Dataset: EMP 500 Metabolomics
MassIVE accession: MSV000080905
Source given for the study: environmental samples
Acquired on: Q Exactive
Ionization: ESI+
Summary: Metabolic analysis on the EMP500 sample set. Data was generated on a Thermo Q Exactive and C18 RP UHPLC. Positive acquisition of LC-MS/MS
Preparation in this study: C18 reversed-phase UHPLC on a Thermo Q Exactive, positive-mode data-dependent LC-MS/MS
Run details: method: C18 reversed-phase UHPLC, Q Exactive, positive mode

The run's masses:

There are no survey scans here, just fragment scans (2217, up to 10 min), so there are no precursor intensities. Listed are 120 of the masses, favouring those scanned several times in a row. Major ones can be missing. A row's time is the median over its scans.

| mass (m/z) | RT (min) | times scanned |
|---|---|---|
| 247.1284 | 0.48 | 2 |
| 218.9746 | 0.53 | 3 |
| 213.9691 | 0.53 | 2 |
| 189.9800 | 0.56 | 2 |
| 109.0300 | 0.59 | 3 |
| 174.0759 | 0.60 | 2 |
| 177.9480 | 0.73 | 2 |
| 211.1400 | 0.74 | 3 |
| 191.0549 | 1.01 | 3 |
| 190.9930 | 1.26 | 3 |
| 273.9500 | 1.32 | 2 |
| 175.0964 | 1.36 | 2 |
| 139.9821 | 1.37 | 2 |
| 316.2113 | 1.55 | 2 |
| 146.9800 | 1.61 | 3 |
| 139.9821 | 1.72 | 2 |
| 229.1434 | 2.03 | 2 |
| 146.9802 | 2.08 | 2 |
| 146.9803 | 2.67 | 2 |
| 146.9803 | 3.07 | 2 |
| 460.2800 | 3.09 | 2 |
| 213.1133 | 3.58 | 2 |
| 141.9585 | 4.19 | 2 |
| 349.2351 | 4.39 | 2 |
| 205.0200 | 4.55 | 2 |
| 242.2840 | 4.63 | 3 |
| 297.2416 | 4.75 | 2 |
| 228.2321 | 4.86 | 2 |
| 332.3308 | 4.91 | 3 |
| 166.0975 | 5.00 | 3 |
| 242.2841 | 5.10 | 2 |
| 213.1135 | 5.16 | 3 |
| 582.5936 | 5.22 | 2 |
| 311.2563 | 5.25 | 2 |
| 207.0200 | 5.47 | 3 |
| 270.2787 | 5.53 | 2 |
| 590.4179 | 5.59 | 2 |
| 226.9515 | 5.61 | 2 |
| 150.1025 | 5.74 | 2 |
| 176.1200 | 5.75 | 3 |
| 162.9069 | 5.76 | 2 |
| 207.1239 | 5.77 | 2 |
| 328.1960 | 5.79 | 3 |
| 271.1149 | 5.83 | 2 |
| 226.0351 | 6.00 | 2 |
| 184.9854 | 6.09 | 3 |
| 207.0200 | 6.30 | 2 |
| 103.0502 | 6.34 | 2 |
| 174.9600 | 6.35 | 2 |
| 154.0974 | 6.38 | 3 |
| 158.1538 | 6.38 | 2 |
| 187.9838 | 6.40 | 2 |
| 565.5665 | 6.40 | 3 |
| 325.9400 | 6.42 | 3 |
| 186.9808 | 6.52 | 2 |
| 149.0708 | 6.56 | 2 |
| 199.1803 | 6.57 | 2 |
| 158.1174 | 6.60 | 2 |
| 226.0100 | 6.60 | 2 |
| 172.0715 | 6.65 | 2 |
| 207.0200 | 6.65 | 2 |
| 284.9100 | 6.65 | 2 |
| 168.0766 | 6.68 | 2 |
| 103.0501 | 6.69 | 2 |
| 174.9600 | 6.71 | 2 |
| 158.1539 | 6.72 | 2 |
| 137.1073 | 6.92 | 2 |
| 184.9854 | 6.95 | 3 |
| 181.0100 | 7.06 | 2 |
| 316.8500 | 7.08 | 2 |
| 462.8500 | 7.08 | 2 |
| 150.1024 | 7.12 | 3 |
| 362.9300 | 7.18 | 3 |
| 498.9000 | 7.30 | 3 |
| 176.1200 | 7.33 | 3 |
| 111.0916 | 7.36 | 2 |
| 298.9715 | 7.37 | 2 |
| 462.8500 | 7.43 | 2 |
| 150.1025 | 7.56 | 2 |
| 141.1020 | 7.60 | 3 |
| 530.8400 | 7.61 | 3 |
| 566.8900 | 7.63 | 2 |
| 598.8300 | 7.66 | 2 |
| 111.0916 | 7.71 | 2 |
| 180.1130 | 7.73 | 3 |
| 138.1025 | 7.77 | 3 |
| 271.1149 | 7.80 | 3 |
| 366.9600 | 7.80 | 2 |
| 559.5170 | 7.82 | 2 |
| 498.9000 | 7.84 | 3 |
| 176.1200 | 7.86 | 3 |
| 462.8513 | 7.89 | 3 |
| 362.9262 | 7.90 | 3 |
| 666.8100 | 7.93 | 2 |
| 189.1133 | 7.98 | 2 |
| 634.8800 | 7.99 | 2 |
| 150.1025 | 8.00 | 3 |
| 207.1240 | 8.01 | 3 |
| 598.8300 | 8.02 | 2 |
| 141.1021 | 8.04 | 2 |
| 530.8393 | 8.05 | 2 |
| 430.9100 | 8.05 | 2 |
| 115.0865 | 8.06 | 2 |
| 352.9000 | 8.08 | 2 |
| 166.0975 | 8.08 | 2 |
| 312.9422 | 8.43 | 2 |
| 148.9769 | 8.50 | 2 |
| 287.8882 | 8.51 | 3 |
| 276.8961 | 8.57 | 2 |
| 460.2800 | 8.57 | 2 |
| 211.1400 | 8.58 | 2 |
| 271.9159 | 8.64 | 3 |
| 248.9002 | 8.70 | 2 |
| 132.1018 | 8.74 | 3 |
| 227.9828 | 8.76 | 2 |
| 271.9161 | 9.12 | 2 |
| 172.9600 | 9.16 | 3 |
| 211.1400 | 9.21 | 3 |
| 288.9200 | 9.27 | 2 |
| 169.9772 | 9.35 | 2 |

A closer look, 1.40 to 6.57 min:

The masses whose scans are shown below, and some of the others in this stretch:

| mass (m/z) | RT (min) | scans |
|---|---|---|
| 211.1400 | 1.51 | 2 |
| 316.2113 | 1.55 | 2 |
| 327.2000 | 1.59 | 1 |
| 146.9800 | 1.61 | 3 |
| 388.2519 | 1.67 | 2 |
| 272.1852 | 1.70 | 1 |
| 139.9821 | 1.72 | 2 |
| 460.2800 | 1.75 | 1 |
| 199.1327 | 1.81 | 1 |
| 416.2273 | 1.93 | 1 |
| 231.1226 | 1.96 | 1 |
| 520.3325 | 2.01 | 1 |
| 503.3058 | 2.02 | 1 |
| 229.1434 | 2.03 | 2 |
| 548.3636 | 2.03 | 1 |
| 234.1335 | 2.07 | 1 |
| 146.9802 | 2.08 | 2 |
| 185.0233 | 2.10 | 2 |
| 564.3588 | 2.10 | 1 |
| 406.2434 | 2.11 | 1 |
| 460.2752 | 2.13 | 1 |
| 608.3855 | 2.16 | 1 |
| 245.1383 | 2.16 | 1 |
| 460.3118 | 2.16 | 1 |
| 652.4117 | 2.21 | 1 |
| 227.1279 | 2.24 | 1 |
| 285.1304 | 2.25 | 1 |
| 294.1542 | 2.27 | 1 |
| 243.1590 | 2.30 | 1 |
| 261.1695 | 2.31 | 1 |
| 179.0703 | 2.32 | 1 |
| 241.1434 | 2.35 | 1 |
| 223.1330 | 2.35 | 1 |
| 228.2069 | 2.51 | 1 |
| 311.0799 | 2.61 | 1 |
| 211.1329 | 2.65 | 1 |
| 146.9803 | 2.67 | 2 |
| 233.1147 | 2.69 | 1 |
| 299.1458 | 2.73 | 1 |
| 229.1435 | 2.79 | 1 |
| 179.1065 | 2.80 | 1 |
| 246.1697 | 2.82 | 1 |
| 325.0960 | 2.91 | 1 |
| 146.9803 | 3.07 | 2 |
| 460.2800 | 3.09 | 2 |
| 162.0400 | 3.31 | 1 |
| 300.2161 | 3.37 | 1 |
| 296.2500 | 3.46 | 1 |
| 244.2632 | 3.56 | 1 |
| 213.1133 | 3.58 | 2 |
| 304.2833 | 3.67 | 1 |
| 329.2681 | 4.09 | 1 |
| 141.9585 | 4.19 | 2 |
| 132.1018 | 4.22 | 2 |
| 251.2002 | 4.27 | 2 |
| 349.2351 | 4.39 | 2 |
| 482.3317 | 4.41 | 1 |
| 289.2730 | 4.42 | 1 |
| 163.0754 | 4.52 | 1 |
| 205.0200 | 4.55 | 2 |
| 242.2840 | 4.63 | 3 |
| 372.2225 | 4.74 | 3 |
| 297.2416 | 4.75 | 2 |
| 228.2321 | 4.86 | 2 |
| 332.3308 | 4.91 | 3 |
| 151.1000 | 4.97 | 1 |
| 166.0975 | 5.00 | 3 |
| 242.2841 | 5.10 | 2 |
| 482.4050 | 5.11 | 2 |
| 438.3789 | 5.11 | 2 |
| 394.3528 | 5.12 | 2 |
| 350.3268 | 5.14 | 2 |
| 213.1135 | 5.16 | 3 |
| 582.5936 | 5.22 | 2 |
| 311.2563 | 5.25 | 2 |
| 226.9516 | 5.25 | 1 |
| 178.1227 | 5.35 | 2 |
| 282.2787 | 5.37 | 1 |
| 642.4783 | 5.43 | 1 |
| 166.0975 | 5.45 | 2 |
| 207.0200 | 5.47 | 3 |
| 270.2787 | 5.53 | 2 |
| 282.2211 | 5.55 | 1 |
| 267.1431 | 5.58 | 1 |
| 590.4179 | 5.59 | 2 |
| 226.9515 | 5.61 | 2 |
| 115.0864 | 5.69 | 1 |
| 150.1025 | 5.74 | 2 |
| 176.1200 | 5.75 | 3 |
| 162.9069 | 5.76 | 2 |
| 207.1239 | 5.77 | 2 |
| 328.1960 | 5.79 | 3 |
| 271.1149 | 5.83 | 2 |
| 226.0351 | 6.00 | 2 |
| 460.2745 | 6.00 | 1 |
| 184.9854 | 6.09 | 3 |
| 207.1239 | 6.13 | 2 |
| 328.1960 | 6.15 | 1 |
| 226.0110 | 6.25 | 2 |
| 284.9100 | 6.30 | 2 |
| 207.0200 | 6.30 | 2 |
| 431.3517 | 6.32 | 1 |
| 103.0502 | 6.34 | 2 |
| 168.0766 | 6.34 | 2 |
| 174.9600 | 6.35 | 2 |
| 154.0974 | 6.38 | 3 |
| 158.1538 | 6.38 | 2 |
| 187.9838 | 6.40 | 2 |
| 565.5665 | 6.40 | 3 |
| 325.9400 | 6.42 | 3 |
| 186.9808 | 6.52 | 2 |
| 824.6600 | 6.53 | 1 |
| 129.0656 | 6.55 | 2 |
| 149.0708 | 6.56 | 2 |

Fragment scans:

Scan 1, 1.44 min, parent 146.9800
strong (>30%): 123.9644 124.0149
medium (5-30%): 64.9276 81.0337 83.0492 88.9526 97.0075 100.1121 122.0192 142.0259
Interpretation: Not annotated.

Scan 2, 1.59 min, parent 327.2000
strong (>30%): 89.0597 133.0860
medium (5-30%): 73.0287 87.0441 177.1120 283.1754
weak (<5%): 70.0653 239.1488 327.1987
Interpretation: Ion formula C14H31O8+; adduct and structure open. Estimated probability 1.00. Class: Organooxygen compounds.
Assigned peaks:
  327.1987: precursor
  283.1754: C12H27O7+
  239.1488: C10H23O6+
  177.1120: C8H17O4+
  133.0860: C6H13O3+
  89.0597: C4H9O2+
  87.0441: C4H7O2+
  73.0287: C3H5O2+

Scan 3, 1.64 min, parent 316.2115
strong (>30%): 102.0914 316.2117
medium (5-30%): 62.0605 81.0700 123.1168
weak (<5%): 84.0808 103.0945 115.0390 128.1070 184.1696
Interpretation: Ion C16H30NO5+, likely [M+H]+ of C16H29NO5; structure open. Estimated probability 0.91.
Assigned peaks:
  316.2117: precursor
  123.1168: C9H15+
  102.0914: C5H12NO+
  81.0700: C6H9+
  62.0605: C2H8NO+
Chance of each structure for C16H29NO5 [M+H]+:
  COC(=O)CCC(=O)OCCN1C(C)(C)CC(O)CC1(C)C 0.11
  CC1(C)CC(OC(=O)CCCC(=O)O)CC(C)(C)N1CCO (in silico) 0.03
  COC(=O)CCC(=O)OC1CC(C)(C)N(CCO)C(C)(C)C1 (in silico) 0.03
  not listed 0.83

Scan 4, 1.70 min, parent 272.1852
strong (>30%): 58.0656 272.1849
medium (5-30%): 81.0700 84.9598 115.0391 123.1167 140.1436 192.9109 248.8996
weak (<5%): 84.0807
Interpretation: Ion C14H26NO4+, likely [M+H]+ of C14H25NO4; structure open. Estimated probability 0.99.
Assigned peaks:
  272.1849: precursor
  140.1436: C9H18N+
  123.1167: C9H15+
  115.0391: C5H7O3+
  81.0700: C6H9+
  58.0656: C3H8N+

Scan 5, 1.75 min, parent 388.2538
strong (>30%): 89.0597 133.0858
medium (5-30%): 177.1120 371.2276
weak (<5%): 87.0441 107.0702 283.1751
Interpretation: Octaethylene glycol, OCCOCCOCCOCCOCCOCCOCCOCCO; C16H34O9, [M+NH4]+. No standard was run. Estimated probability 0.91. Class: Organooxygen compounds.
Assigned peaks:
  371.2276: C16H35O9+
  177.1120: C8H17O4+ (piece *CCOCCOCCOCCO)
  133.0858: C6H13O3+ (piece *CCOCCOCCO)
  89.0597: C4H9O2+ (piece *CCOCCO)
Chance of each structure for C16H34O9 [M+NH4]+:
  Octaethylene glycol, OCCOCCOCCOCCOCCOCCOCCOCCO 0.91
  not listed 0.09

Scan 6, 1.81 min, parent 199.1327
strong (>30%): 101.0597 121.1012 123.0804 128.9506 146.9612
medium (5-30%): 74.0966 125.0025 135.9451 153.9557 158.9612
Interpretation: Ion C11H19O3+, likely [M+H]+ of C11H18O3; structure open. Estimated probability 0.92.
Assigned peaks:
  123.0804: C8H11O+
  121.1012: C9H13+
  101.0597: C5H9O2+

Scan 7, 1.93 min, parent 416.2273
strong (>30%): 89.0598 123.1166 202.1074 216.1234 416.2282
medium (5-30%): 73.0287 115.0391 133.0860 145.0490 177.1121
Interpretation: Ion C20H34NO8+, likely [M+H]+ of C20H33NO8; structure open. Estimated probability 0.93.
Assigned peaks:
  416.2282: precursor
  216.1234: C10H18NO4+
  202.1074: C9H16NO4+
  177.1121: C8H17O4+
  145.0490: C6H9O4+
  133.0860: C6H13O3+
  123.1166: C9H15+
  115.0391: C5H7O3+
  89.0598: C4H9O2+
  73.0287: C3H5O2+

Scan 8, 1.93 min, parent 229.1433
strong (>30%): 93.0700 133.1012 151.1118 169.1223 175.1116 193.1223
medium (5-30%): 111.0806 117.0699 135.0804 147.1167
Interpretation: Ion C12H21O4+, likely [M+H]+ of C12H20O4; structure open. Estimated probability 0.81.
Assigned peaks:
  193.1223: C12H17O2+
  175.1116: C12H15O+
  169.1223: C10H17O2+
  151.1118: C10H15O+
  147.1167: C11H15+
  135.0804: C9H11O+
  133.1012: C10H13+
  117.0699: C9H9+
  111.0806: C7H11O+
  93.0700: C7H9+

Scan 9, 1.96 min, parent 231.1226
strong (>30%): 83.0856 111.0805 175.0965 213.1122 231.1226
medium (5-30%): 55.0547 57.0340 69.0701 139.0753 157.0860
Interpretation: Ion formula C11H19O5+; adduct and structure open. Estimated probability 0.99.
Assigned peaks:
  231.1226: precursor
  213.1122: C11H17O4+
  175.0965: C8H15O4+
  157.0860: C8H13O3+
  139.0753: C8H11O2+
  111.0805: C7H11O+
  83.0856: C6H11+
  69.0701: C5H9+
  57.0340: C3H5O+
  55.0547: C4H7+
Chance of each structure for C11H18O5 [M+H]+:
  8-(oxiran-2-ylmethoxy)-8-oxooctanoic acid, O=C(O)CCCCCCC(=O)OCC1CO1 0.24
  O=C1CCCCCCC(=O)OC(CO)CO1 (in silico) 0.03
  not listed 0.73

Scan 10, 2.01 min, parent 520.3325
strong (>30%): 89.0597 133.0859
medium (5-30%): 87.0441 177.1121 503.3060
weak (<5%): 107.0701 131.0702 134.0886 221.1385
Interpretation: Level 2: undecaethylene glycol | C22H46O12 | [M+NH4]+ | OCCOCCOCCOCCOCCOCCOCCOCCOCCOCCOCCO.
Assigned peaks:
  503.3060: C22H47O12+
  221.1385: C10H21O5+ (piece *CCOCCOCCOCCOCCO)
  177.1121: C8H17O4+ (piece *CCOCCOCCOCCO)
  133.0859: C6H13O3+ (piece *CCOCCOCCO)
  131.0702: C6H11O3+
  89.0597: C4H9O2+ (piece *CCOCCO)
  87.0441: C4H7O2+

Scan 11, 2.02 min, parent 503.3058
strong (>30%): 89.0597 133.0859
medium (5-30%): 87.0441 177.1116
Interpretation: Comes out with scan 10, and the two masses fit one molecule, C22H46O12, as [M+NH4]+ there and [M+H]+ here. [M+H]+ of undecaethylene glycol (C22H46O12); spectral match. OCCOCCOCCOCCOCCOCCOCCOCCOCCOCCOCCO.
Assigned peaks:
  177.1116: C8H17O4+ (piece *CCOCCOCCOCCO)
  133.0859: C6H13O3+ (piece *CCOCCOCCO)
  89.0597: C4H9O2+ (piece *CCOCCO)
  87.0441: C4H7O2+

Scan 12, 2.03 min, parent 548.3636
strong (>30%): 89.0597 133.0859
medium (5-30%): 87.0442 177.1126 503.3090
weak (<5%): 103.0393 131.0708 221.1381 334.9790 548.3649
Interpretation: Ion C24H54NO12+, likely [M+NH4]+ of C24H50O12; structure open. Estimated probability 0.94.
Assigned peaks:
  548.3649: precursor
  177.1126: C8H17O4+
  133.0859: C6H13O3+
  131.0708: C6H11O3+
  103.0393: C4H7O3+
  89.0597: C4H9O2+
  87.0442: C4H7O2+
Chance of each structure for C24H50O12 [M+NH4]+:
  CCOCCOCCOCCOCCOCCOCCOCCOCCOCCOCCOCCO (in silico) 0.13
  not listed 0.87

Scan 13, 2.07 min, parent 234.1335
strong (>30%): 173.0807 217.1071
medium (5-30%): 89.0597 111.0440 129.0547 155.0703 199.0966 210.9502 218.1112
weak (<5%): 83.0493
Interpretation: Ion formula C10H20NO5+; adduct and structure open. Estimated probability 1.00.
Assigned peaks:
  217.1071: C10H17O5+
  199.0966: C10H15O4+
  173.0807: C8H13O4+
  155.0703: C8H11O3+
  129.0547: C6H9O3+
  111.0440: C6H7O2+
  89.0597: C4H9O2+
  83.0493: C5H7O+

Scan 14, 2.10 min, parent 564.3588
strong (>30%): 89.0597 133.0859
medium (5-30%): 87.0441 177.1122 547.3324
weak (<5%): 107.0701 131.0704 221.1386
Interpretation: Level 2: dodecaethylene glycol | C24H50O13 | [M+NH4]+ | OCCOCCOCCOCCOCCOCCOCCOCCOCCOCCOCCOCCO.
Assigned peaks:
  547.3324: C24H51O13+
  221.1386: C10H21O5+ (piece *CCOCCOCCOCCOCCO)
  177.1122: C8H17O4+ (piece *CCOCCOCCOCCO)
  133.0859: C6H13O3+ (piece *CCOCCOCCO)
  131.0704: C6H11O3+
  89.0597: C4H9O2+ (piece *CCOCCO)
  87.0441: C4H7O2+

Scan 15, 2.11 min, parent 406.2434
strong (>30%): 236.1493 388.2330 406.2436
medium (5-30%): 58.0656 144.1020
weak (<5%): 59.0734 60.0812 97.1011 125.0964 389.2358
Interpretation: Ion C19H36NO8+, likely [M+H]+ of C19H35NO8; structure open. Estimated probability 0.97.
Assigned peaks:
  406.2436: precursor
  388.2330: C19H34NO7+
  236.1493: C10H22NO5+
  144.1020: C7H14NO2+
  97.1011: C7H13+
  60.0812: C3H10N+
  58.0656: C3H8N+

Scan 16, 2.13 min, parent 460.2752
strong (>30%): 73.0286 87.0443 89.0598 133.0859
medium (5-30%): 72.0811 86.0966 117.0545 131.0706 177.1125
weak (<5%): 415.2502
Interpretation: Ion C19H42NO11+, likely [M+NH4]+ of C19H38O11; structure open. Estimated probability 0.95. Class: Carboxylic acids and derivatives.
Assigned peaks:
  177.1125: C8H17O4+
  133.0859: C6H13O3+
  131.0706: C6H11O3+
  117.0545: C5H9O3+
  89.0598: C4H9O2+
  87.0443: C4H7O2+
  73.0286: C3H5O2+
Chance of each structure for C19H38O11 [M+NH4]+:
  O=COCCOCCOCCOCCOCCOCCOCCOCCOCCO (in silico) 0.21
  not listed 0.79

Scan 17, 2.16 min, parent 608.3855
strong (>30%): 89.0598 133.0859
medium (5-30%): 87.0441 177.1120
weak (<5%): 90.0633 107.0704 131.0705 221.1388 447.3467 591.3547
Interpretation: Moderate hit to HO-PEG13-OH, OCCOCCOCCOCCOCCOCCOCCOCCOCCOCCOCCOCCOCCO; C26H54O14 as [M+NH4]+. The formula is firmer than the structure.
Assigned peaks:
  221.1388: C10H21O5+
  177.1120: C8H17O4+
  133.0859: C6H13O3+
  89.0598: C4H9O2+
  87.0441: C4H7O2+

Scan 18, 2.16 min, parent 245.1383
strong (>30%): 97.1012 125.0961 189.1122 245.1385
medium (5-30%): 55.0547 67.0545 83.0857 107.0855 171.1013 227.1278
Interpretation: Ion formula C12H21O5+; adduct and structure open. Estimated probability 1.00.
Assigned peaks:
  245.1385: precursor
  227.1278: C12H19O4+
  189.1122: C9H17O4+
  171.1013: C9H15O3+
  125.0961: C8H13O+
  107.0855: C8H11+
  97.1012: C7H13+
  83.0857: C6H11+
  67.0545: C5H7+
  55.0547: C4H7+

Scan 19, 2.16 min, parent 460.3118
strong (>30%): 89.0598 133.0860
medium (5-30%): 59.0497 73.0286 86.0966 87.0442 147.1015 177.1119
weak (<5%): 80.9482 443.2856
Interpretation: Ion C20H46NO10+, likely [M+NH4]+ of C20H42O10; structure open. Estimated probability 0.97. Class: Organooxygen compounds.
Assigned peaks:
  177.1119: C8H17O4+
  147.1015: C7H15O3+
  133.0860: C6H13O3+
  89.0598: C4H9O2+
  87.0442: C4H7O2+
  73.0286: C3H5O2+
  59.0497: C3H7O+
Chance of each structure for C20H42O10 [M+NH4]+:
  CC(O)COC(C)COCCOCCOCCOCCOCCOCCOCCO (in silico) 0.09
  CC(CO)OCC(C)OCCOCCOCCOCCOCCOCCOCCO (in silico) 0.06
  not listed 0.85

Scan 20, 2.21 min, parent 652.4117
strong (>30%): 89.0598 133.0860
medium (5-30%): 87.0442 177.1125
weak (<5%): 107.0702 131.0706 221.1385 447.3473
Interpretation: C28H58O15, [M+NH4]+: HO-PEG14-OH or an isomer (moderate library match). OCCOCCOCCOCCOCCOCCOCCOCCOCCOCCOCCOCCOCCOCCO.
Assigned peaks:
  221.1385: C10H21O5+
  177.1125: C8H17O4+
  133.0860: C6H13O3+
  131.0706: C6H11O3+
  89.0598: C4H9O2+
  87.0442: C4H7O2+

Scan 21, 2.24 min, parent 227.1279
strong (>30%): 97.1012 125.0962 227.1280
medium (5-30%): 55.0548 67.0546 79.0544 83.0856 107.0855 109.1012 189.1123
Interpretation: Ion formula C12H19O4+; adduct and structure open. Estimated probability 1.00.
Assigned peaks:
  227.1280: precursor
  189.1123: C9H17O4+
  125.0962: C8H13O+
  109.1012: C8H13+
  107.0855: C8H11+
  97.1012: C7H13+
  83.0856: C6H11+
  79.0544: C6H7+
  67.0546: C5H7+
  55.0548: C4H7+

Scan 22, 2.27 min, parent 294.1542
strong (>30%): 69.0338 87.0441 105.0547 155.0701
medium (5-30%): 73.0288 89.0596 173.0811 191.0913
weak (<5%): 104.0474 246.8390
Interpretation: Ion formula C12H24NO7+; adduct and structure open. Estimated probability 1.00.
Assigned peaks:
  191.0913: C8H15O5+
  173.0811: C8H13O4+
  155.0701: C8H11O3+
  105.0547: C4H9O3+
  89.0596: C4H9O2+
  87.0441: C4H7O2+
  73.0288: C3H5O2+
  69.0338: C4H5O+

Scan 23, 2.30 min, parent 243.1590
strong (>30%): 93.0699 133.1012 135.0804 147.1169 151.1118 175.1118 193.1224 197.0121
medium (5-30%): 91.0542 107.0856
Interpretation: Ion formula C13H23O4+; adduct and structure open. Estimated probability 1.00.
Assigned peaks:
  193.1224: C12H17O2+
  175.1118: C12H15O+
  151.1118: C10H15O+
  147.1169: C11H15+
  133.1012: C10H13+
  107.0856: C8H11+
  93.0699: C7H9+
  91.0542: C7H7+

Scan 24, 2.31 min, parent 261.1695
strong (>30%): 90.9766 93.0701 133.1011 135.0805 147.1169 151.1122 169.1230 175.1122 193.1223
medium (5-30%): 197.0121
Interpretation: Ion C13H25O5+, likely [M+H]+ of C13H24O5; structure open. Estimated probability 0.94.
Assigned peaks:
  193.1223: C12H17O2+
  175.1122: C12H15O+
  169.1230: C10H17O2+
  151.1122: C10H15O+
  147.1169: C11H15+
  135.0805: C9H11O+
  133.1011: C10H13+
  93.0701: C7H9+

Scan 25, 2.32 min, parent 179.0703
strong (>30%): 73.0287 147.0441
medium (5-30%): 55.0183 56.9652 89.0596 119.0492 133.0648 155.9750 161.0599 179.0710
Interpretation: Ion C10H11O3+, likely [M+H]+ of C10H10O3; structure open. Estimated probability 0.92.
Assigned peaks:
  179.0710: precursor
  161.0599: C10H9O2+
  147.0441: C9H7O2+
  133.0648: C9H9O+
  119.0492: C8H7O+
  73.0287: C3H5O2+
  55.0183: C3H3O+

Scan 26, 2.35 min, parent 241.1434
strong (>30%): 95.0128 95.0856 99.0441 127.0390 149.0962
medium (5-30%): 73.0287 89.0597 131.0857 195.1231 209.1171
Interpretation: Ion C13H21O4+, likely [M+H]+ of C13H20O4; structure open. Estimated probability 0.84.
Assigned peaks:
  209.1171: C12H17O3+
  149.0962: C10H13O+
  131.0857: C10H11+
  127.0390: C6H7O3+
  99.0441: C5H7O2+
  95.0856: C7H11+
  95.0128: C5H3O2+
  89.0597: C4H9O2+
  73.0287: C3H5O2+

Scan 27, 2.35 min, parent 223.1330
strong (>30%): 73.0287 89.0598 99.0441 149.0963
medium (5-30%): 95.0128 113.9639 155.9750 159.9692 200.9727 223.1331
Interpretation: Appears at about the same time as scan 26, and the two masses fit one molecule, C13H20O4, as [M+H]+ there and [M+H-H2O]+ here. So this ion is probably C13H19O3+.
Assigned peaks:
  223.1331: precursor
  149.0963: C10H13O+
  99.0441: C5H7O2+
  95.0128: C5H3O2+
  73.0287: C3H5O2+
Chance of each structure for C13H18O3 [M+H]+:
  C1OC1COC1CC2CC1C1C2CC2OC21 0.14
  C1OC1COC1CC2CC1C1CC3OC3C21 0.12
  CCOC(=O)C1CC2CC1C=CC=C2OC 0.04
  not listed 0.70

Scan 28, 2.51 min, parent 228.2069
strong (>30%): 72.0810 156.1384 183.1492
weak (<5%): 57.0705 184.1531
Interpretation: Ion formula C12H26N3O+; adduct and structure open. Estimated probability 0.92.
Assigned peaks:
  183.1492: C10H19N2O+
  156.1384: C9H18NO+
  72.0810: C4H10N+
  57.0705: C4H9+

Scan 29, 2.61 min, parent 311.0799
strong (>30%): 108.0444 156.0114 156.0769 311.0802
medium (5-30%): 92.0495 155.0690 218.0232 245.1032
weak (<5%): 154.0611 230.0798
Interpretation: Putatively Sulfadimethoxine (C12H14N4O4S, [M+H]+): COc1cc(NS(=O)(=O)c2ccc(N)cc2)nc(OC)n1 Could also be Sulfadoxine (COc1ncnc(NS(=O)(=O)c2ccc(N)cc2)c1OC).
Assigned peaks:
  311.0802: precursor
  245.1032: C12H13N4O2+
  218.0232: C6H8N3O4S+
  156.0769: C6H10N3O2+
  156.0114: C6H6NO2S+
  154.0611: C6H8N3O2+
  108.0444: C6H6NO+
  92.0495: C6H6N+

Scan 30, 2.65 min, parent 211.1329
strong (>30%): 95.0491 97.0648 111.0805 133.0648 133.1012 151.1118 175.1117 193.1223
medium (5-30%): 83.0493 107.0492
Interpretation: Ion formula C12H19O3+; adduct and structure open. Estimated probability 1.00.
Assigned peaks:
  193.1223: C12H17O2+
  175.1117: C12H15O+
  151.1118: C10H15O+
  133.1012: C10H13+
  133.0648: C9H9O+
  111.0805: C7H11O+
  107.0492: C7H7O+
  97.0648: C6H9O+
  95.0491: C6H7O+
  83.0493: C5H7O+

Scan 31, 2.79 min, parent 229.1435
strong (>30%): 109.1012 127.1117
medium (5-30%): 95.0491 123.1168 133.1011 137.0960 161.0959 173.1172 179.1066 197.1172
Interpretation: Ion C12H21O4+, likely [M+H]+ of C12H20O4; structure open. Estimated probability 0.99.
Assigned peaks:
  197.1172: C11H17O3+
  179.1066: C11H15O2+
  173.1172: C9H17O3+
  161.0959: C11H13O+
  137.0960: C9H13O+
  133.1011: C10H13+
  127.1117: C8H15O+
  123.1168: C9H15+
  109.1012: C8H13+
  95.0491: C6H7O+

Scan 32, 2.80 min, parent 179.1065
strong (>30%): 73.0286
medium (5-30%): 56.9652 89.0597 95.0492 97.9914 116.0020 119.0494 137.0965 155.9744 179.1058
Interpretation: Ion formula C11H15O2+; adduct and structure open. Estimated probability 1.00.
Assigned peaks:
  179.1058: precursor
  137.0965: C9H13O+
  119.0494: C8H7O+
  95.0492: C6H7O+
  73.0286: C3H5O2+

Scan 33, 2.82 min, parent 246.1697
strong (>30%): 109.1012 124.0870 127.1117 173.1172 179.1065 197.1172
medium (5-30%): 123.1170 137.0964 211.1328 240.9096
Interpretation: Elutes with scan 31, and together they fit one molecule, C12H20O4, as [M+H]+ there and [M+NH4]+ here. The ion is then C12H24NO4+.
Assigned peaks:
  211.1328: C12H19O3+
  197.1172: C11H17O3+
  179.1065: C11H15O2+
  173.1172: C9H17O3+
  137.0964: C9H13O+
  127.1117: C8H15O+
  123.1170: C9H15+
  109.1012: C8H13+

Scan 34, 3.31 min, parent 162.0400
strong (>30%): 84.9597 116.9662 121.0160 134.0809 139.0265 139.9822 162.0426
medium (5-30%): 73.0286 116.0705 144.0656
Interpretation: Low-mass fragments fit 73.0286 C3H5O2+.

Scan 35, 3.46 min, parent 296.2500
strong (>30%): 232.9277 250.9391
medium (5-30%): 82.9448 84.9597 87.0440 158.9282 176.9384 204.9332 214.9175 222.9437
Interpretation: Likely inorganic or metal-containing ion. Estimated probability 0.80.

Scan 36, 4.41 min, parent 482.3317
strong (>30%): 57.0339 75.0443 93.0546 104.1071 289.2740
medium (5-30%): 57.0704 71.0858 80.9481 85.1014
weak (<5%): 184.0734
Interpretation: Ranked ion formulas (unconfirmed): C23H48NO9+ 0.76. If C23H48NO9+: assigned product ions: 289.2740 C17H37O3+, 93.0546 C3H9O3+, 85.1014 C6H13+, 75.0443 C3H7O2+, 71.0858 C5H11+, 57.0704 C4H9+, 57.0339 C3H5O+.

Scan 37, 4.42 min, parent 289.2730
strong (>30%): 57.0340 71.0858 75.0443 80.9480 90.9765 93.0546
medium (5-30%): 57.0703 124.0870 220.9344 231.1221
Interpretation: Ion formula C17H37O3+; adduct and structure open. A better scan would help confirm this.

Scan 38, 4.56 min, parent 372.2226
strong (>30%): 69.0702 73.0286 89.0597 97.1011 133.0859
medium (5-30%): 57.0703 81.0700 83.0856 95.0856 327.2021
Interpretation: Ion C15H34NO9+, likely [M+NH4]+ of C15H30O9; structure open. Estimated probability 0.89. Class: Carboxylic acids and derivatives. A better scan would help confirm this.
Assigned peaks:
  327.2021: C14H31O8+
  133.0859: C6H13O3+
  97.1011: C7H13+
  95.0856: C7H11+
  89.0597: C4H9O2+
  83.0856: C6H11+
  81.0700: C6H9+
  73.0286: C3H5O2+
  69.0702: C5H9+
  57.0703: C4H9+
Chance of each structure for C15H30O9 [M+NH4]+:
  O=COCCOCCOCCOCCOCCOCCOCCO (in silico) 0.18
  O=C(O)CCOCCOCCOCCOCCOCCOCCO 0.04
  not listed 0.78

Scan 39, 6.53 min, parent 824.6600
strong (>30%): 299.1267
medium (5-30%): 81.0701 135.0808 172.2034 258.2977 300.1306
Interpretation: A weak lead: HexCer 42:2;O4, C48H91NO10, [M+H-H2O]+. Estimated probability 0.52.
Assigned peaks:
  299.1267: C18H19O4+
  135.0808: C9H11O+
  81.0701: C6H9+

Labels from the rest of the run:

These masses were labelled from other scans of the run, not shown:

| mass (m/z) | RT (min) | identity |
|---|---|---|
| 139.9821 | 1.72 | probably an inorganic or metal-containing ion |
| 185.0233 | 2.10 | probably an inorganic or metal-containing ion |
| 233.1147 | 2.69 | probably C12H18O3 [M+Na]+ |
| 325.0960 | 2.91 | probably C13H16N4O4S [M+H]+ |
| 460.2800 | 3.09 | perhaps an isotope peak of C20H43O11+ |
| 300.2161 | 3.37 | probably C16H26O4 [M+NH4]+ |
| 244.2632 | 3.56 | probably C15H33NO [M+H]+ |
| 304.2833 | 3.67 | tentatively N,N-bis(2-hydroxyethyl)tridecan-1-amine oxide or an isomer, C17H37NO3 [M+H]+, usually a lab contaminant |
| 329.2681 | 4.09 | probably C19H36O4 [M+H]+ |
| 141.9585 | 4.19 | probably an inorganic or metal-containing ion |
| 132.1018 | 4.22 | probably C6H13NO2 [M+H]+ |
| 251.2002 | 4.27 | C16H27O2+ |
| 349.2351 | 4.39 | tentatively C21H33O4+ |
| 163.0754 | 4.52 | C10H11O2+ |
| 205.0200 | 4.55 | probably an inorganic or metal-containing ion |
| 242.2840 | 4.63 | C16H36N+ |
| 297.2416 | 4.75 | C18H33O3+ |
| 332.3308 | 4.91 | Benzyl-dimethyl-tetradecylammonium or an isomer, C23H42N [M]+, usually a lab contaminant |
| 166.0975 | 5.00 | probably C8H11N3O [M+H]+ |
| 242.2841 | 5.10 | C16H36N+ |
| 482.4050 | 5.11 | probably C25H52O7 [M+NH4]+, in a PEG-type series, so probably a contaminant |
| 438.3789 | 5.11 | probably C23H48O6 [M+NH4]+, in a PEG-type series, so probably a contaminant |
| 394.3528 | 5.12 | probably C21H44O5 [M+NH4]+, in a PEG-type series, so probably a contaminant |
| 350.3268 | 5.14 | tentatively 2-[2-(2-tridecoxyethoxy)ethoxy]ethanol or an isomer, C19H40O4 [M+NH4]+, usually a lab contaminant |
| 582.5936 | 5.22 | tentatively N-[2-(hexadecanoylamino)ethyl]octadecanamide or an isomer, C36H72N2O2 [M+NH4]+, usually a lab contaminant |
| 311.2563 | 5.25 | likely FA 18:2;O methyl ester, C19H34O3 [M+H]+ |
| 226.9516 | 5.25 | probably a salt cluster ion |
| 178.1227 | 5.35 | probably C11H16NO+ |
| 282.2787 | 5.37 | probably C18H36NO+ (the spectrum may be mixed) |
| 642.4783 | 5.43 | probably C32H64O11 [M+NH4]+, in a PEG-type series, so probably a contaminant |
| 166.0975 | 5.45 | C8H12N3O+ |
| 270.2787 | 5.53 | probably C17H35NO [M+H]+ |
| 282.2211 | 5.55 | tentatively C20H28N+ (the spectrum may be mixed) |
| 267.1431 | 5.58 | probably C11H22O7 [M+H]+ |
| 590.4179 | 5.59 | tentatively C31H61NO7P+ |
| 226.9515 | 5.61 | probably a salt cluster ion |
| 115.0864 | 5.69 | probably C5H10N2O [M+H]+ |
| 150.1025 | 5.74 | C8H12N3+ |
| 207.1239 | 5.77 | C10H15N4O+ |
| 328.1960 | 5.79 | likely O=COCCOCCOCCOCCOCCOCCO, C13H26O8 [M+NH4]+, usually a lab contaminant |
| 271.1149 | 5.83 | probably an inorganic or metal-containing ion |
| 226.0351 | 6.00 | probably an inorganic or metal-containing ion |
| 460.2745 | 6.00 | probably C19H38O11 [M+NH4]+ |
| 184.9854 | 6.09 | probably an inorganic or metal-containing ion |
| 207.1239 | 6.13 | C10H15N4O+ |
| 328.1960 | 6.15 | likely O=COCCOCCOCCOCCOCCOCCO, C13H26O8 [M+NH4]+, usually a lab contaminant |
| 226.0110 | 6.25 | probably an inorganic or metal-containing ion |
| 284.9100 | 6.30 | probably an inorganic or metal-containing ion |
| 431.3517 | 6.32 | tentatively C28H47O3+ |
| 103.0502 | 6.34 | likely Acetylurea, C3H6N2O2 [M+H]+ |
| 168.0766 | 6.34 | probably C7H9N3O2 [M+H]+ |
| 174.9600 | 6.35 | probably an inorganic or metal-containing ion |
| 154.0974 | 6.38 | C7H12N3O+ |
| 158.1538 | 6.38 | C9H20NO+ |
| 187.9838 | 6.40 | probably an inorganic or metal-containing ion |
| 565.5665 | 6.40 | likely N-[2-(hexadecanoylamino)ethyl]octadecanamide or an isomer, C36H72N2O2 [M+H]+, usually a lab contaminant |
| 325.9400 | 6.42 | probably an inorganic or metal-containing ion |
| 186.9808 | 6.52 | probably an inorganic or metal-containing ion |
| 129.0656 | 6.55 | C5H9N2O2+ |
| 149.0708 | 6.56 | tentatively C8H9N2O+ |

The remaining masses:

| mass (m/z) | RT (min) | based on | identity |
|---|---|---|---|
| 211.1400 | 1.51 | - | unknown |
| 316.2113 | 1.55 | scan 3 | probably C16H29NO5 [M+H]+ |
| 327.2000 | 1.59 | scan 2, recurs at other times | C14H31O8+ (perhaps background, or a peak's tail) |
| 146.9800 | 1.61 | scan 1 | unknown |
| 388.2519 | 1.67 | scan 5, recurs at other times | Octaethylene glycol, C16H34O9 [M+NH4]+, usually a lab contaminant (perhaps background, or a peak's tail) |
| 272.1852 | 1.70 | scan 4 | probably C14H25NO4 [M+H]+ |
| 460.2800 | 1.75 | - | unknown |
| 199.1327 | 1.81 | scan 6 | probably C11H18O3 [M+H]+ |
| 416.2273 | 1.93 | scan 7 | probably C20H33NO8 [M+H]+ |
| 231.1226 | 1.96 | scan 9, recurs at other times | C11H19O5+ (perhaps background, or a peak's tail) |
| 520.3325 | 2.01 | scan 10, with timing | probably [M+NH4]+ of the molecule that gives 503.3058 (putatively undecaethylene glycol), usually a lab contaminant |
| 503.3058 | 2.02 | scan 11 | putatively undecaethylene glycol, C22H46O12 [M+H]+, usually a lab contaminant |
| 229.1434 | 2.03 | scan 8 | probably C12H20O4 [M+H]+ |
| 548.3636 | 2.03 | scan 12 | probably C24H50O12 [M+NH4]+ |
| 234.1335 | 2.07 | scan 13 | C10H20NO5+ |
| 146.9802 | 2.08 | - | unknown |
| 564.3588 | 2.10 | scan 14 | putatively dodecaethylene glycol, C24H50O13 [M+NH4]+, usually a lab contaminant |
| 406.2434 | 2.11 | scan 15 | probably C19H35NO8 [M+H]+ |
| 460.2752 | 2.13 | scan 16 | probably C19H38O11 [M+NH4]+ |
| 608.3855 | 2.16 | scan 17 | tentatively HO-PEG13-OH or an isomer, C26H54O14 [M+NH4]+, usually a lab contaminant |
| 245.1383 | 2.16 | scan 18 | C12H21O5+ |
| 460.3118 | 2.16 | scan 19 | probably C20H42O10 [M+NH4]+ |
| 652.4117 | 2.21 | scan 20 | tentatively HO-PEG14-OH or an isomer, C28H58O15 [M+NH4]+, usually a lab contaminant |
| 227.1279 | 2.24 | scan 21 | C12H19O4+ |
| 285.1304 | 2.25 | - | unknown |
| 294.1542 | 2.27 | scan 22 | C12H24NO7+ |
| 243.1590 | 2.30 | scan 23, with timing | probably [M+H-H2O]+ of the molecule that gives 261.1695 (C13H24O5) |
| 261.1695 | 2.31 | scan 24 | probably C13H24O5 [M+H]+ |
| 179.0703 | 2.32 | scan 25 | probably C10H10O3 [M+H]+ |
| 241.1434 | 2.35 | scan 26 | probably C13H20O4 [M+H]+ |
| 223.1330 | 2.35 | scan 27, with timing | probably [M+H-H2O]+ of the molecule that gives 241.1434 (C13H20O4) |
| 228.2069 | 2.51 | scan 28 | C12H26N3O+ |
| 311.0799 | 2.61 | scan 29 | putatively Sulfadimethoxine or an isomer, C12H14N4O4S [M+H]+, often an added standard |
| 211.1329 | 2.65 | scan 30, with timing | probably [M+H]+ of the molecule that gives 233.1147 (C12H18O3) |
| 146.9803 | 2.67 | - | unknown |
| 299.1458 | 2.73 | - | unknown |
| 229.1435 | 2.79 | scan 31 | probably C12H20O4 [M+H]+ |
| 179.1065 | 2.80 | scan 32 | C11H15O2+ |
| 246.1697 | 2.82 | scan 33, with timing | probably [M+NH4]+ of the molecule that gives 229.1435 (C12H20O4) |
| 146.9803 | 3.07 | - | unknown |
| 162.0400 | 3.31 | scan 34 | unknown |
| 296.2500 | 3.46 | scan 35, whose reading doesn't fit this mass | unknown |
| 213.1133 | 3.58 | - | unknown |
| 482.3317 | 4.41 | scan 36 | unknown |
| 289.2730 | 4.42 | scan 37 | probably C17H37O3+ |
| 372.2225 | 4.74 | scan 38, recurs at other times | probably C15H30O9 [M+NH4]+ (perhaps background, or a peak's tail) |
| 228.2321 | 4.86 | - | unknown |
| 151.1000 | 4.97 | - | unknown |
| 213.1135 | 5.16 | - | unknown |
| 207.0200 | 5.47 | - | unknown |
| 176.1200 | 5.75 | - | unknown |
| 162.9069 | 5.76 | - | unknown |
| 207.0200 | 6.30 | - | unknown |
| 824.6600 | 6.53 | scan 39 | tentatively HexCer 42:2;O4, C48H91NO10 [M+H-H2O]+ |

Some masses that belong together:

- At 2.02 min, 2 masses probably come from one molecule, putatively undecaethylene glycol (C22H46O12), usually a lab contaminant: 503.3058 [M+H]+ and 520.3325 [M+NH4]+.
- At 2.31 min, 2 masses probably come from one molecule, C13H24O5: 261.1695 [M+H]+ and 243.1590 [M+H-H2O]+.
- At 2.35 min, 2 masses probably come from one molecule, C13H20O4: 241.1434 [M+H]+ and 223.1330 [M+H-H2O]+.
- At 2.69 min, 2 masses probably come from one molecule, C12H18O3: 233.1147 [M+Na]+ and 211.1329 [M+H]+.
- At 2.79 min, 2 masses probably come from one molecule, C12H20O4: 229.1435 [M+H]+ and 246.1697 [M+NH4]+.